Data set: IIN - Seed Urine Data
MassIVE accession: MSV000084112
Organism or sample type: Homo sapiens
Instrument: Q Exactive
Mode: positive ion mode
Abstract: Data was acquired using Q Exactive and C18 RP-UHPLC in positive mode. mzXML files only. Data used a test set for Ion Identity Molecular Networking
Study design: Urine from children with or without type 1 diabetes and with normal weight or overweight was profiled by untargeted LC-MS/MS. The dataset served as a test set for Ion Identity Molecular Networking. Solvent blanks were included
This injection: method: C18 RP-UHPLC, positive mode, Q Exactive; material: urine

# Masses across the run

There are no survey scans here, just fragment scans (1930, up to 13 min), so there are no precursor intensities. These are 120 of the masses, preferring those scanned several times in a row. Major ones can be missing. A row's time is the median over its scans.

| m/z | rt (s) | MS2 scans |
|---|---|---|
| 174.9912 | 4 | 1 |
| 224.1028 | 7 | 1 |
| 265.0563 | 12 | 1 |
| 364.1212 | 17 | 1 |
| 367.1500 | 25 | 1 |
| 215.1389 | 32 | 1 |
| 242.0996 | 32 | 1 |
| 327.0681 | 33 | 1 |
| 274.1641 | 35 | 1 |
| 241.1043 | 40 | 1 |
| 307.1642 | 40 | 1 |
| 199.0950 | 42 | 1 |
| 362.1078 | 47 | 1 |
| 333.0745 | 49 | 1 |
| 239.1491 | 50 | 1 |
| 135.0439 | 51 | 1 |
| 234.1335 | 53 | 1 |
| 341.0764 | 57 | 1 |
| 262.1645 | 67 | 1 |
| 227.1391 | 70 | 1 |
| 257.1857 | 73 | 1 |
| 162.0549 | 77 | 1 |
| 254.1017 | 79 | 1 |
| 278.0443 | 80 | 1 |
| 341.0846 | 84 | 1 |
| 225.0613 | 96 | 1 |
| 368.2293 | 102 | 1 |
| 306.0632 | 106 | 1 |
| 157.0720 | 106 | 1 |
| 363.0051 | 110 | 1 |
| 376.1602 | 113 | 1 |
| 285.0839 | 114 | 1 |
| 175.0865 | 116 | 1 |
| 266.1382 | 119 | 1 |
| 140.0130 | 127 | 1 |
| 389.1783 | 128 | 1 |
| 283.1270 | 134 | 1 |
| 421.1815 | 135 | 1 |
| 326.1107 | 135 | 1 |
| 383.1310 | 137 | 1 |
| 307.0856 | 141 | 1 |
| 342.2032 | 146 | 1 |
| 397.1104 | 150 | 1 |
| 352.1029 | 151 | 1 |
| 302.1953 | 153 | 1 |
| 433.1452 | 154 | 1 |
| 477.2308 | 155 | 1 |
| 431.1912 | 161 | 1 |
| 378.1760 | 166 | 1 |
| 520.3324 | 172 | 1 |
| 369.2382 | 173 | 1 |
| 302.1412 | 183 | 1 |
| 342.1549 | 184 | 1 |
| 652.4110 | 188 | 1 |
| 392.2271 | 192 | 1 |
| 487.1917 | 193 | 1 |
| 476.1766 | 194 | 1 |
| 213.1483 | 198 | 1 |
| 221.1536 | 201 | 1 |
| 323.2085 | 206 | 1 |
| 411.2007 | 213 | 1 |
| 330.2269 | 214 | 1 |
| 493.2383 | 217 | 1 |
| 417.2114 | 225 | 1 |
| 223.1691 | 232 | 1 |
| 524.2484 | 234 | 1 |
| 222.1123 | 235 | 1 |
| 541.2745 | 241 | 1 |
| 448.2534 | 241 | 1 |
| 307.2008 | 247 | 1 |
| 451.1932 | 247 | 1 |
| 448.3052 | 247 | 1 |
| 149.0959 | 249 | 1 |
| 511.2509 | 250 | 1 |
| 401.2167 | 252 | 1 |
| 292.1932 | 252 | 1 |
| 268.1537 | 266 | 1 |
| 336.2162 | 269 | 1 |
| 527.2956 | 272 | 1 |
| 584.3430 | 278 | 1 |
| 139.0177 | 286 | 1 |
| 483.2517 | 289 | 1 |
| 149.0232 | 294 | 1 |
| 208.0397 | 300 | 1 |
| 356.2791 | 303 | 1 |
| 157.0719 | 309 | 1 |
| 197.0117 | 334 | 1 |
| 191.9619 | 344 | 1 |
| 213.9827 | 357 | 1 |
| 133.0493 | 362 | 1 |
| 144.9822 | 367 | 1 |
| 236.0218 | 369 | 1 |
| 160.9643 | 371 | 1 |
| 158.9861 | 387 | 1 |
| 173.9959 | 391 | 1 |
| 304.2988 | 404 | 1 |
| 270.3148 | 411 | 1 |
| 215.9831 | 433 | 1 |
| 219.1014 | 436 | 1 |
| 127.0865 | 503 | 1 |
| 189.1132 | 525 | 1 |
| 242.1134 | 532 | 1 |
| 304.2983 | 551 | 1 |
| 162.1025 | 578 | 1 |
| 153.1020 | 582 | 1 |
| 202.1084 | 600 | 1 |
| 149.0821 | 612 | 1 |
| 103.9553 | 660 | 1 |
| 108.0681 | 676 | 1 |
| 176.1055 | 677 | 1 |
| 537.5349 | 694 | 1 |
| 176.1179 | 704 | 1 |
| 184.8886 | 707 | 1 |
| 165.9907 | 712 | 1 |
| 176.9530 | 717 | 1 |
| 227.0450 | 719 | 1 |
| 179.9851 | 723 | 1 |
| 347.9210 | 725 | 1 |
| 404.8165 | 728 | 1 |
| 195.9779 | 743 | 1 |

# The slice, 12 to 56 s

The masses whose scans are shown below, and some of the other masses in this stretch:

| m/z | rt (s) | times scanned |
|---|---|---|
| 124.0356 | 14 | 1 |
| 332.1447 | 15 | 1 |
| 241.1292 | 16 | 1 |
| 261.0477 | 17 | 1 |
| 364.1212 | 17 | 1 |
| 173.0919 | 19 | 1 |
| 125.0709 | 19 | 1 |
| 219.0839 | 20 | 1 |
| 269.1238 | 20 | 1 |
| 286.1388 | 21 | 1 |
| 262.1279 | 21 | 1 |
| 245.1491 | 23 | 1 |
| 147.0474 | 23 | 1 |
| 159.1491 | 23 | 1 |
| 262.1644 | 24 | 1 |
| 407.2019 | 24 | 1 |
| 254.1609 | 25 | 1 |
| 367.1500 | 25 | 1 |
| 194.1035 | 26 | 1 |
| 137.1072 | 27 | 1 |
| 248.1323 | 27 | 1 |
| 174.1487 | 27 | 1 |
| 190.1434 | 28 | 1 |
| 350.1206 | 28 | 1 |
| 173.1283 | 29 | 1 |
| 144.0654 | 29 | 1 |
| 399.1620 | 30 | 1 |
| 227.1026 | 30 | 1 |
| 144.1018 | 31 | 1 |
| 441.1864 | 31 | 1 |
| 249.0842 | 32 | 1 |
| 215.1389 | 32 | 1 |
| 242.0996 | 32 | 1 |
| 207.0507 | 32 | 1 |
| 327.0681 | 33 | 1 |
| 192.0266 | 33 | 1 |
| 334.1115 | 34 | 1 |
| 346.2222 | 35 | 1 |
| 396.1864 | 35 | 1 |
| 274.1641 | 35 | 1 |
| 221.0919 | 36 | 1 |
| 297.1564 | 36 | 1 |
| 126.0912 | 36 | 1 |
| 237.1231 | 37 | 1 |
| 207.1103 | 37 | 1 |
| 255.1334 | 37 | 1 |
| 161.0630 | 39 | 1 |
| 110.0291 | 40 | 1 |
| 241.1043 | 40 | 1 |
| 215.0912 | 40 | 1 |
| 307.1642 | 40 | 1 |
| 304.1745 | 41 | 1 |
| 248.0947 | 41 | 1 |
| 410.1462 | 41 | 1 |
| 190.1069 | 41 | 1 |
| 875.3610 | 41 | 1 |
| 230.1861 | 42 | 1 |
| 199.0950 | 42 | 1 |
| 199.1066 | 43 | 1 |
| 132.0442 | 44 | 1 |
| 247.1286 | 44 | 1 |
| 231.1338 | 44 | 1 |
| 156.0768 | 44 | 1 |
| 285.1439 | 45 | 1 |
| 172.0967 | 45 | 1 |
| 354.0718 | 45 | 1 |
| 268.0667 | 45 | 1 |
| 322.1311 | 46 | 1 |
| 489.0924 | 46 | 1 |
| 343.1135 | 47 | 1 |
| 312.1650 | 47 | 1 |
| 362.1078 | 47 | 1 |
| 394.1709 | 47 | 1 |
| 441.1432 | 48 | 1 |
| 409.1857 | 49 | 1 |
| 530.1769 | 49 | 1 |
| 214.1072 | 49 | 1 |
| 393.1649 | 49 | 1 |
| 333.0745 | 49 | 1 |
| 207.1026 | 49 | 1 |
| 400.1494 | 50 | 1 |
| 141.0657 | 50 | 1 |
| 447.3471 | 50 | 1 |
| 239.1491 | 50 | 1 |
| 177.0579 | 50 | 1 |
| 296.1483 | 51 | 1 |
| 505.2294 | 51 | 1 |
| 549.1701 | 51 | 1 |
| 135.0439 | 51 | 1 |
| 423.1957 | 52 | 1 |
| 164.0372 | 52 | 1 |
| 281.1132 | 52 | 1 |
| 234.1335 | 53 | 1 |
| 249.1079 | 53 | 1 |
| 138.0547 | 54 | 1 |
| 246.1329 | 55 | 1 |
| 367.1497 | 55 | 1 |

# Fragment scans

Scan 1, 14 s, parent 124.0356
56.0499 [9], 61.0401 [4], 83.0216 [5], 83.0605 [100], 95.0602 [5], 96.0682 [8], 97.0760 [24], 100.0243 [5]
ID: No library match. No formula scored well. Fragments with one fitting formula: 56.0499 C3H6N+.

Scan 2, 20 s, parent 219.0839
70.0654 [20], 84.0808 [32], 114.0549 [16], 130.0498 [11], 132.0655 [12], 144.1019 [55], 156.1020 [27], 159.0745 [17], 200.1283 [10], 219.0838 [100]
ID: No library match. No formula scored well. Fragments with one fitting formula: 114.0549 C5H8NO2+, 84.0808 C5H10N+, 70.0654 C4H8N+. Possible markers: 84.0808 (lysine or pipecolate immonium), 70.0654 (proline immonium).

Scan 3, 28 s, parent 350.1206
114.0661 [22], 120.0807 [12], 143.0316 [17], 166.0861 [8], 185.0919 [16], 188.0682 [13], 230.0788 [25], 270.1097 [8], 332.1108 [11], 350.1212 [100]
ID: Ion formula probably C15H21NNaO7+.
Fragment ions: 350.1212 = C15H21NNaO7+ precursor; 332.1108 = C15H19NNaO6+ (loss of H2O); 270.1097 = C14H17NNaO3+ (loss of CH4O4); 230.0788 = C11H13NNaO3+; 188.0682 = C9H11NNaO2+; 166.0861 = C9H12NO2+; 143.0316 = C4H8NaO4+; 120.0807 = C8H10N+

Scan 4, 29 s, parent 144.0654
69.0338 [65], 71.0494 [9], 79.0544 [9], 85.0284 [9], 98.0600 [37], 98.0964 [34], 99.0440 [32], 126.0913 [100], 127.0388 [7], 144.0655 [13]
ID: Ion formula C6H10NO3+; adduct and structure open.

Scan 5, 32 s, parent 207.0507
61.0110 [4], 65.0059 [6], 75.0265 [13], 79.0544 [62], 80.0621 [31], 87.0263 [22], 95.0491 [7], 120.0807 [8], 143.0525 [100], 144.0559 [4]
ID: Likely formula C8H14O2S2 ([M+H]+, ion C8H15O2S2+).
Fragment ions: 143.0525 = C7H11OS+ (loss of CH4OS); 95.0491 = C6H7O+; 87.0263 = C4H7S+; 79.0544 = C6H7+; 75.0265 = C3H7S+; 65.0059 = CH5OS+

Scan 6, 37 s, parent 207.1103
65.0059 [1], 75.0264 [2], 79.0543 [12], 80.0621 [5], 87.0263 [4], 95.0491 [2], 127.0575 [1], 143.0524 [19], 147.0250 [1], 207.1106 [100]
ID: Ion formula C9H16N2NaO2+; adduct and structure open. This ion alone may not settle the call.

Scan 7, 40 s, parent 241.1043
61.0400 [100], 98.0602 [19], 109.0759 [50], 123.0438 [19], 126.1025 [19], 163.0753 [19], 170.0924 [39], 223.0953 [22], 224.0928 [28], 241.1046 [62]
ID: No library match. Tentative formulas, best first: C8H13N6O3+ 0.70. Top candidate: [M+H]+ of C8H12N6O3. If C8H13N6O3+: fragments: 170.0924 C7H12N3O2+, 126.1025 C6H12N3+, 109.0759 C6H9N2+, 98.0602 C5H8NO+.

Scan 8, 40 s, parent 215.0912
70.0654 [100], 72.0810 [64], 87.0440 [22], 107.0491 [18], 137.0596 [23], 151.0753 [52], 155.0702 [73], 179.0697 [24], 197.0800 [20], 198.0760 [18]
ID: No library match. No formula scored well. Precursor loses H2O to 197.0800, 2 H2O to 179.0697, C2H4O2 to 155.0702, CH2O2 + H2O to 151.0753. Fragments with one fitting formula: 155.0702 C8H11O3+, 107.0491 C7H7O+, 87.0440 C4H7O2+, 72.0810 C4H10N+, 70.0654 C4H8N+. Possible markers: 70.0654 (proline immonium).

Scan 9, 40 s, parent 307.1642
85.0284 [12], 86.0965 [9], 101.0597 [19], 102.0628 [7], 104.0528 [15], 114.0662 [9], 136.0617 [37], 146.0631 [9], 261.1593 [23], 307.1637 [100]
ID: Ion formula probably C16H23N2O4+. This scan alone may not settle the call.
Fragment ions: 307.1637 = C16H23N2O4+ precursor; 261.1593 = C15H21N2O2+ (loss of CH2O2); 101.0597 = C5H9O2+; 86.0965 = C5H12N+; 85.0284 = C4H5O2+

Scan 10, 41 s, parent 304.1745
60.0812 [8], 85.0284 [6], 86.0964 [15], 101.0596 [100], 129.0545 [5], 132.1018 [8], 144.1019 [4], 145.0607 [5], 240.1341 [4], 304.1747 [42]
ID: Tentatively the lipid CAR 7:1;O2 (C14H25NO6, [M+H]+). This scan alone may not settle the call.
Fragment ions: 304.1747 = C14H26NO6+ precursor; 144.1019 = C7H14NO2+; 132.1018 = C6H14NO2+; 129.0545 = C6H9O3+; 101.0596 = C5H9O2+; 86.0964 = C5H12N+; 85.0284 = C4H5O2+; 60.0812 = C3H10N+

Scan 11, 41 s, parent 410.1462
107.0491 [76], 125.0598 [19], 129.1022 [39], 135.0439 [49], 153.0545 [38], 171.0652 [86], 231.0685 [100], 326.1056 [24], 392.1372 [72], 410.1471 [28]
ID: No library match. Tentative formulas, best first: C15H25N5NaO5S+ 0.11. Precursor loses H2O to 392.1372. Fragments with one fitting formula: 153.0545 C8H9O3+, 129.1022 C6H13N2O+, 125.0598 C7H9O2+, 107.0491 C7H7O+.

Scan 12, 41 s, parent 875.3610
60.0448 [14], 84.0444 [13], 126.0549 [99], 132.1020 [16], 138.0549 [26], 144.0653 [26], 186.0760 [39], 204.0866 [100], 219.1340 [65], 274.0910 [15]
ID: Ion formula probably C34H59N4O22+.
Fragment ions: 219.1340 = C9H19N2O4+; 204.0866 = C8H14NO5+; 186.0760 = C8H12NO4+; 144.0653 = C6H10NO3+; 138.0549 = C7H8NO2+; 132.1020 = C6H14NO2+; 126.0549 = C6H8NO2+; 84.0444 = C4H6NO+; 60.0448 = C2H6NO+

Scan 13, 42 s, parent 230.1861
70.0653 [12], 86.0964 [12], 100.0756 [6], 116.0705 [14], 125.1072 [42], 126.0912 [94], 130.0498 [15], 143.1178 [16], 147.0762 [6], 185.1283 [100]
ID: Ion formula probably C11H24N3O2+.
Fragment ions: 185.1283 = C9H17N2O2+ (loss of C2H7N); 143.1178 = C7H15N2O+ (loss of C4H9NO); 126.0912 = C7H12NO+; 125.1072 = C7H13N2+; 116.0705 = C5H10NO2+; 100.0756 = C5H10NO+; 86.0964 = C5H12N+; 70.0653 = C4H8N+

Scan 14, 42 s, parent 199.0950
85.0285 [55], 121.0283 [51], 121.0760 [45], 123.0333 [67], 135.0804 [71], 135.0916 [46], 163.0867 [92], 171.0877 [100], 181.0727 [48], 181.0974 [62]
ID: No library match. No formula scored well. Fragments with one fitting formula: 171.0877 C6H11N4O2+, 135.0916 C8H11N2+, 135.0804 C9H11O+, 121.0760 C7H9N2+, 85.0285 C4H5O2+.

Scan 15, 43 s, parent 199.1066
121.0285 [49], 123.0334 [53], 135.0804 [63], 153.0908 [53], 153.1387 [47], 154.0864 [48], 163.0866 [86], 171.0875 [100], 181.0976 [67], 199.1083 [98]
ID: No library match. No formula scored well. Precursor loses 2 H2O to 163.0866, CH3NO to 154.0864. Fragments with one fitting formula: 171.0875 C6H11N4O2+, 154.0864 C8H12NO2+.

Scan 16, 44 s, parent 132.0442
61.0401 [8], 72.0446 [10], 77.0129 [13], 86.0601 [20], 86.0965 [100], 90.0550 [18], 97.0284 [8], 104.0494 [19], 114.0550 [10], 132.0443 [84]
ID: Ion formula C8H6NO+; adduct and structure open. This ion alone may not settle the call. Much of the strong signal is not assigned to this ion.

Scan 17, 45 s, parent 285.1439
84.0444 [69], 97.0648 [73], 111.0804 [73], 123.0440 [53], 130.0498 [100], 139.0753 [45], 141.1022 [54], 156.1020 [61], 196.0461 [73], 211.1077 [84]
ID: Ion formula probably C13H21N2O5+.
Fragment ions: 211.1077 = C10H15N2O3+ (loss of C3H6O2); 156.1020 = C8H14NO2+; 141.1022 = C7H13N2O+; 139.0753 = C8H11O2+; 130.0498 = C5H8NO3+; 123.0440 = C7H7O2+; 111.0804 = C7H11O+; 97.0648 = C6H9O+; 84.0444 = C4H6NO+

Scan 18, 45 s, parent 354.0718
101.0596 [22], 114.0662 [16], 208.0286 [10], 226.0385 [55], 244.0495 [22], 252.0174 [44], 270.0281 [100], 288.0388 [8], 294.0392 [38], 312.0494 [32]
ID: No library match. No formula scored well. Fragments with one fitting formula: 114.0662 C4H8N3O+, 101.0596 C5H9O2+.

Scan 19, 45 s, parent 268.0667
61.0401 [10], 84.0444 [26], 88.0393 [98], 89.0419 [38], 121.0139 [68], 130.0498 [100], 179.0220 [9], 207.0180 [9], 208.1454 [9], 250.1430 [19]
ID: [M+H]+ of C9H17NO4S2; a weak lead is CSCCCS(=O)CC(NC(C)=O)C(=O)O or something close to it. Likely class: Carboxylic acids and derivatives.
Fragment ions: 130.0498 = C5H8NO3+; 121.0139 = C4H9S2+; 88.0393 = C3H6NO2+; 84.0444 = C4H6NO+
Ranked candidates for C9H17NO4S2 [M+H]+: CSCCCS(=O)CC(NC(C)=O)C(=O)O: 0.35; not listed: 0.65

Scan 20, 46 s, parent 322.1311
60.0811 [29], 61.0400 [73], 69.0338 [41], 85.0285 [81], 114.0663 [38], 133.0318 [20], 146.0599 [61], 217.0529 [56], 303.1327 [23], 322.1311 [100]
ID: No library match. No formula scored well. Fragments with one fitting formula: 114.0663 C4H8N3O+, 85.0285 C4H5O2+, 69.0338 C4H5O+, 60.0811 C3H10N+. Possible markers: 85.0285 (the acylcarnitine marker).

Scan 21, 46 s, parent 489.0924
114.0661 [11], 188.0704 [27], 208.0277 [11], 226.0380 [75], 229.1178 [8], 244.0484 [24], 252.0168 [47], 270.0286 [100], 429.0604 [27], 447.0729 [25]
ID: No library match. No formula scored well. Fragments with one fitting formula: 114.0661 C4H8N3O+.

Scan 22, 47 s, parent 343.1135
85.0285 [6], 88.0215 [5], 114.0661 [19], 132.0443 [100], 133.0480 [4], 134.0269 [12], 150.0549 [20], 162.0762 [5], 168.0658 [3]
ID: Likely formula C14H15NO8 ([M+NH4]+, ion C14H19N2O8+). Likely class: Organooxygen compounds.
Fragment ions: 162.0762 = C6H12NO4+; 150.0549 = C8H8NO2+; 132.0443 = C8H6NO+; 85.0285 = C4H5O2+
Ranked candidates for C14H15NO8 [M+NH4]+: O=C1Nc2ccccc2C1OC1OC(C(=O)O)C(O)C(O)C1O (in silico): 0.15; not listed: 0.85

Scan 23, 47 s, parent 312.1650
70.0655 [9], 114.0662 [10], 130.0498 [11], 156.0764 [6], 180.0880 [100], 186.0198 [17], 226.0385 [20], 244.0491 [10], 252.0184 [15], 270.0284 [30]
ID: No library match. No formula scored well. Fragments with one fitting formula: 156.0764 C6H10N3O2+, 114.0662 C4H8N3O+, 70.0655 C4H8N+.

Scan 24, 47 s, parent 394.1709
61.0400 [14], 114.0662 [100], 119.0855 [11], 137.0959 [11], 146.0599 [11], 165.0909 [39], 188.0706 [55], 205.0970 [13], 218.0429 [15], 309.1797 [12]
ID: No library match. No formula scored well. Fragments with one fitting formula: 137.0959 C9H13O+, 119.0855 C9H11+, 114.0662 C4H8N3O+.

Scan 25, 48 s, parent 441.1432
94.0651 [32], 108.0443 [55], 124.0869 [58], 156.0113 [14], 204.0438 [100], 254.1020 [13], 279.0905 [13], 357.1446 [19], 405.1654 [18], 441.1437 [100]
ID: Likely Cc1cc(C)nc(NS(=O)(=O)c2ccc(NC3OC(CO)C(O)C(O)C3O)cc2)n1 (C18H24N4O7S, [M+H]+). Likely class: Benzene and substituted derivatives.
Fragment ions: 441.1437 = C18H25N4O7S+ precursor; 279.0905 = C12H15N4O2S+ (*Nc1ccc(S(=O)(=O)Nc2nc(C)cc(C)n2)cc1); 254.1020 = C12H16NO5+ (*c1ccc(NC2OC(CO)C(O)C(O)C2O)cc1); 156.0113 = C6H6NO2S+; 124.0869 = C6H10N3+ (*Nc1nc(C)cc(C)n1); 108.0443 = C6H6NO+; 94.0651 = C6H8N+
Ranked candidates for C18H24N4O7S [M+H]+: Cc1cc(C)nc(NS(=O)(=O)c2ccc(NC3OC(CO)C(O)C(O)C3O)cc2)n1: 0.71; not listed: 0.29

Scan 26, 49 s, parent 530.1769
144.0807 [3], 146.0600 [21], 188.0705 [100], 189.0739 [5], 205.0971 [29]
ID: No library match. Tentative formulas, best first: C25H28N3O10+ 0.10.

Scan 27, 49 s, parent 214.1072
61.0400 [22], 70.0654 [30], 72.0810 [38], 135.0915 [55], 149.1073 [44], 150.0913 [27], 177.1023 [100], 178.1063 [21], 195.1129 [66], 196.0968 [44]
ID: Likely formula C10H15NO4 ([M+H]+, ion C10H16NO4+).

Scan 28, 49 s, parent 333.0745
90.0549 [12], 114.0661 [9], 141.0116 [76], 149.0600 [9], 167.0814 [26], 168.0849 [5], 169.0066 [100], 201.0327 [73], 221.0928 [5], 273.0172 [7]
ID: [M+H]+ of C12H16N2O7S; a weak lead is COC(=O)Cc1cn(C2OC(CO)C(O)C2O)c(=S)[nH]c1=O or something close to it. Likely class: Pyrimidine nucleosides.
Fragment ions: 273.0172 = C9H9N2O6S+ (loss of C3H8O); 221.0928 = C11H13N2O3+; 201.0327 = C7H9N2O3S+; 169.0066 = C6H5N2O2S+; 167.0814 = C8H11N2O2+; 149.0600 = C9H9O2+; 141.0116 = C5H5N2OS+; 90.0549 = C3H8NO2+
Ranked candidates: COC(=O)Cc1cn(C2OC(CO)C(O)C2O)c(=S)[nH]c1=O as [M+H]+: 0.38; COC(=O)Cc1cn(C2OC(CO)C(O)C2O)c(=O)[nH]c1=S as [M+H]+: 0.07; COC(=O)CSc1[nH]c(=O)cc[n+]1C1OC(CO)C(O)C1O as [M+H]+: 0.04; not listed: 0.51

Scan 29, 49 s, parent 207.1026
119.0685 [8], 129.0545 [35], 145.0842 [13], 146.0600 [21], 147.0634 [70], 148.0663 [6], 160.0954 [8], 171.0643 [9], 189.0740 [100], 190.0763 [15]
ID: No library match. No formula scored well. Fragments with one fitting formula: 129.0545 C6H9O3+.

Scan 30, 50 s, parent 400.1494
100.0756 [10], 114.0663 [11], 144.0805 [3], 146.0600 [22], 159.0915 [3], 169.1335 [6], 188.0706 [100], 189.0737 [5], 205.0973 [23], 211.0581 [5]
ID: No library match. Tentative formulas, best first: C20H22N3O6+ 0.81. Top candidate: [M+H]+ of C20H21N3O6. If C20H22N3O6+: assigned ions: 205.0973 C11H13N2O2+, 188.0706 C11H10NO2+, 146.0600 C9H8NO+, 114.0663 C4H8N3O+, 100.0756 C5H10NO+.

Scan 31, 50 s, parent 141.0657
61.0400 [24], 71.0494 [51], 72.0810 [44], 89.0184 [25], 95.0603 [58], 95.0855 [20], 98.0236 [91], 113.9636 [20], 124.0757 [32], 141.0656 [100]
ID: Likely formula C6H8N2O2 ([M+H]+, ion C6H9N2O2+).

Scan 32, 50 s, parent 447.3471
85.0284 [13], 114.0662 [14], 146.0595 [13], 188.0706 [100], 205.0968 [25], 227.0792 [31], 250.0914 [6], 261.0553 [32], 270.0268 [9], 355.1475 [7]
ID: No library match. No formula scored well. Fragments with one fitting formula: 114.0662 C4H8N3O+, 85.0284 C4H5O2+.

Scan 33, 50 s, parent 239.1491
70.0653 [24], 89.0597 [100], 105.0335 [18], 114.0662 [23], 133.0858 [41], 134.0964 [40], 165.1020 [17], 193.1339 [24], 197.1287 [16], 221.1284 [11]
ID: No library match. No formula scored well. Fragments with one fitting formula: 165.1020 C9H13N2O+, 134.0964 C9H12N+, 133.0858 C6H13O3+, 114.0662 C4H8N3O+, 89.0597 C4H9O2+, 70.0653 C4H8N+. Possible markers: 133.0858 (polyethylene glycol unit), 89.0597 (polyethylene glycol unit), 70.0653 (proline immonium).

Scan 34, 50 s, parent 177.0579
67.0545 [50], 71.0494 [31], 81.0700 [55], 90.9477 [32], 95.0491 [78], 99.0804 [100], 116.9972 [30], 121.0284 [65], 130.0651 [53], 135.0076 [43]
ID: Likely formula C7H12O3S ([M+H]+, ion C7H13O3S+).
Fragment ions: 99.0804 = C6H11O+ (loss of CH2O2S); 95.0491 = C6H7O+; 81.0700 = C6H9+ (loss of CH4O3S); 71.0494 = C4H7O+; 67.0545 = C5H7+

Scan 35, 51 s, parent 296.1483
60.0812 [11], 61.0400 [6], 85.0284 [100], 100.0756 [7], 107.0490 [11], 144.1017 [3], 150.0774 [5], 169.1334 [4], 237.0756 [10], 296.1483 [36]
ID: Likely formula C15H21NO5 ([M+H]+, ion C15H22NO5+).
Fragment ions: 296.1483 = C15H22NO5+ precursor; 237.0756 = C12H13O5+ (loss of C3H9N); 107.0490 = C7H7O+; 100.0756 = C5H10NO+; 85.0284 = C4H5O2+; 60.0812 = C3H10N+
Ranked candidates for C15H21NO5 [M+H]+: 4-hydroxyphenylacetoylcarnitine, C[N+](C)(C)CC(CC(=O)[O-])OC(=O)Cc1ccc(O)cc1: 0.26; not listed: 0.74

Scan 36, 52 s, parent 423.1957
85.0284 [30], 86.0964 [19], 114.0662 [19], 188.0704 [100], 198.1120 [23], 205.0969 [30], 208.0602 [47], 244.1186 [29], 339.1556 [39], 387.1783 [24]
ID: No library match. No formula scored well. Fragments with one fitting formula: 114.0662 C4H8N3O+, 86.0964 C5H12N+, 85.0284 C4H5O2+. Possible markers: 86.0964 (leucine or isoleucine immonium).

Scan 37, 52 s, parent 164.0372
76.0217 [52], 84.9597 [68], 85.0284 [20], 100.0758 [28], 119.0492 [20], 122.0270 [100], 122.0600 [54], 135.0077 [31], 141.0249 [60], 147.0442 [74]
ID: Likely formula C5H9NO3S ([M+H]+, ion C5H10NO3S+). Much of the strong signal is not assigned to this ion.

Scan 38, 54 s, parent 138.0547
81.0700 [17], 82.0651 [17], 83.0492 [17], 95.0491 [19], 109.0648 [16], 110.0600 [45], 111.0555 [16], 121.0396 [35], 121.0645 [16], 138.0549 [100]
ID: Ion formula C7H8NO2+; adduct and structure open.

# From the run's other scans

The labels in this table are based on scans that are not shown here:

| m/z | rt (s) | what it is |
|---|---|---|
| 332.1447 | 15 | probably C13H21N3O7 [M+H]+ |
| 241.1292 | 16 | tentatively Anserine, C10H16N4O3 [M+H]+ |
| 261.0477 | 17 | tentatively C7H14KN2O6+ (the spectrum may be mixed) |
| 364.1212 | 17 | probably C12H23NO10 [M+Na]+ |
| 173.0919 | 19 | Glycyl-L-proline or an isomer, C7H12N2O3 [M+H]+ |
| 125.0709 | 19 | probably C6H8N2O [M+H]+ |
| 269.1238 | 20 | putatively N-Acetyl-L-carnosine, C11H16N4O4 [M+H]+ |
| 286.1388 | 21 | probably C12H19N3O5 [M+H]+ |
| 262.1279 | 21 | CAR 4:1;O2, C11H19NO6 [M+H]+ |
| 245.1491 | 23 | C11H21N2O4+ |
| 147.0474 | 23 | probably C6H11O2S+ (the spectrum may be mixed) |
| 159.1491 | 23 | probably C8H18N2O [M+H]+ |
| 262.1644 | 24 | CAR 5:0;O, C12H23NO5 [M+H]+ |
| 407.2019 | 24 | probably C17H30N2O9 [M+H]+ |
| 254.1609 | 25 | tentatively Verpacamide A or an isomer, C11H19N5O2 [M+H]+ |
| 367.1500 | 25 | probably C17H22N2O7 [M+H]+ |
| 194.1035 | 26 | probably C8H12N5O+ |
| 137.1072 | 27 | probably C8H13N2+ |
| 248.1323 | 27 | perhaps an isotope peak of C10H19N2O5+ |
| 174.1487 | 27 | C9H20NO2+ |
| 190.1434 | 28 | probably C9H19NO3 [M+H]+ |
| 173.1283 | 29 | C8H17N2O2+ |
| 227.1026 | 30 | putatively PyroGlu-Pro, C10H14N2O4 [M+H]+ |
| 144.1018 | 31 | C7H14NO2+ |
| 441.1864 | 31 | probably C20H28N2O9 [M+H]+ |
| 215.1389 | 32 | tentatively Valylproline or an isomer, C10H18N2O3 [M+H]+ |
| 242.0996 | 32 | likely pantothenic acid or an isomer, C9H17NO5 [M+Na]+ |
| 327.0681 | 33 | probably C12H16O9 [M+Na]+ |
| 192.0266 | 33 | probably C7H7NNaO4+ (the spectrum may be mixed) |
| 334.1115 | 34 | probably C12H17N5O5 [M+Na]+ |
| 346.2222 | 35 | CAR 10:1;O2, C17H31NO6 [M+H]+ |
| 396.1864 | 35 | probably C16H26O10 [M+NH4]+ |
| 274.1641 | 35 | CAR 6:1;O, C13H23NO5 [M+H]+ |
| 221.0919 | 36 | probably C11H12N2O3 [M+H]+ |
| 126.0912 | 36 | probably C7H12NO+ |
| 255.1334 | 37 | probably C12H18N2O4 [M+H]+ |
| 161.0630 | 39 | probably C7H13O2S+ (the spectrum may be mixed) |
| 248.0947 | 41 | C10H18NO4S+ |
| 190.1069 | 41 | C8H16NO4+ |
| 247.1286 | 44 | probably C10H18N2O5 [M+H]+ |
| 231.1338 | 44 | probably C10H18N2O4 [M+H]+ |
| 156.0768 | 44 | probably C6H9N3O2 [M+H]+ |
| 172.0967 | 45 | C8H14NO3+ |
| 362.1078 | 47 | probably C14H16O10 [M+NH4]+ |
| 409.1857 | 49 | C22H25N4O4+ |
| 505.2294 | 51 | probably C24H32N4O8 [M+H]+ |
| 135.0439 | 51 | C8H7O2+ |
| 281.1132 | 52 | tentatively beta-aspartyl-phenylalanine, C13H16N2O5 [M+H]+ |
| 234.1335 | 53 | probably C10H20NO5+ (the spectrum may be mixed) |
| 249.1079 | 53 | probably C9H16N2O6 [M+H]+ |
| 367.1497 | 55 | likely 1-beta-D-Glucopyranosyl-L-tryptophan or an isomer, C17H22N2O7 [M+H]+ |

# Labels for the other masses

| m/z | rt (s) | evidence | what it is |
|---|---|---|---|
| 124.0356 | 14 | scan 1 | no label |
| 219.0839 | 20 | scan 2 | no label |
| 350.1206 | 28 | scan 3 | tentatively C15H21NNaO7+ |
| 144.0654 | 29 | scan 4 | probably C6H10NO3+ |
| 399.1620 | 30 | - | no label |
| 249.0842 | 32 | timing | probably [M+Na]+ of the molecule that gives 227.1026 (putatively PyroGlu-Pro) |
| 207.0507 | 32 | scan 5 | probably C8H14O2S2 [M+H]+ |
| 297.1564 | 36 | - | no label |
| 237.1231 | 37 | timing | probably [M+H-H2O]+ of the molecule that gives 255.1334 (C12H18N2O4) |
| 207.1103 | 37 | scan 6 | probably C9H16N2NaO2+ |
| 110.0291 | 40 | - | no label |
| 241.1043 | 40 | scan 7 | no label |
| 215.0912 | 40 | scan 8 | no label |
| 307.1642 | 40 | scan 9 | tentatively C16H23N2O4+ |
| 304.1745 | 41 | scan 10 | tentatively CAR 7:1;O2, C14H25NO6 [M+H]+ |
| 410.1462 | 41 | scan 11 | no label |
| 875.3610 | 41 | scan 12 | tentatively C34H59N4O22+ |
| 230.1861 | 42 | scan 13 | tentatively C11H24N3O2+ |
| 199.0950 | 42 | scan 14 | no label |
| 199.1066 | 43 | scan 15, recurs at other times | no label (perhaps background, or a peak's tail) |
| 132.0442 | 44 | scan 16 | probably C8H6NO+ (the spectrum may be mixed) |
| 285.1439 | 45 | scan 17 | tentatively C13H21N2O5+ |
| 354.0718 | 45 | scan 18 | no label |
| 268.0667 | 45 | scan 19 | tentatively CSCCCS(=O)CC(NC(C)=O)C(=O)O or an isomer, C9H17NO4S2 [M+H]+ |
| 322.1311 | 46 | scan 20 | no label |
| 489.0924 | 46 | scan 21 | no label |
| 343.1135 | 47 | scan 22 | probably C14H15NO8 [M+NH4]+ |
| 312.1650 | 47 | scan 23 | no label |
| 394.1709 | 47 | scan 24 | no label |
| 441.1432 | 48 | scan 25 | likely Cc1cc(C)nc(NS(=O)(=O)c2ccc(NC3OC(CO)C(O)C(O)C3O)cc2)n1, C18H24N4O7S [M+H]+ |
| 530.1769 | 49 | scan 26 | no label |
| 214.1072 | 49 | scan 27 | probably C10H15NO4 [M+H]+ |
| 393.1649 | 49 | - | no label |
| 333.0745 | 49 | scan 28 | tentatively COC(=O)Cc1cn(C2OC(CO)C(O)C2O)c(=S)[nH]c1=O or an isomer, C12H16N2O7S [M+H]+ |
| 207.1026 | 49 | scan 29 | no label |
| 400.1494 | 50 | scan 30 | no label |
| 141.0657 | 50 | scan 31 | probably C6H8N2O2 [M+H]+ |
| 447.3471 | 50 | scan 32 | no label |
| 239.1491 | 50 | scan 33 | no label |
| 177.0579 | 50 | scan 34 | probably C7H12O3S [M+H]+ |
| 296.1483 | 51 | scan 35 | probably C15H21NO5 [M+H]+ |
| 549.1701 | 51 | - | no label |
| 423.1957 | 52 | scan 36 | no label |
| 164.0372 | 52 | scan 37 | probably C5H9NO3S [M+H]+ (the spectrum may be mixed) |
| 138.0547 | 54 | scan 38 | probably C7H8NO2+ |
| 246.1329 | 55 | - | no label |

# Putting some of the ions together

- At 30 s, 2 masses probably come from one molecule, putatively PyroGlu-Pro (C10H14N2O4): 227.1026 [M+H]+ and 249.0842 [M+Na]+.
- At 37 s, 2 masses probably come from one molecule, C12H18N2O4: 255.1334 [M+H]+ and 237.1231 [M+H-H2O]+.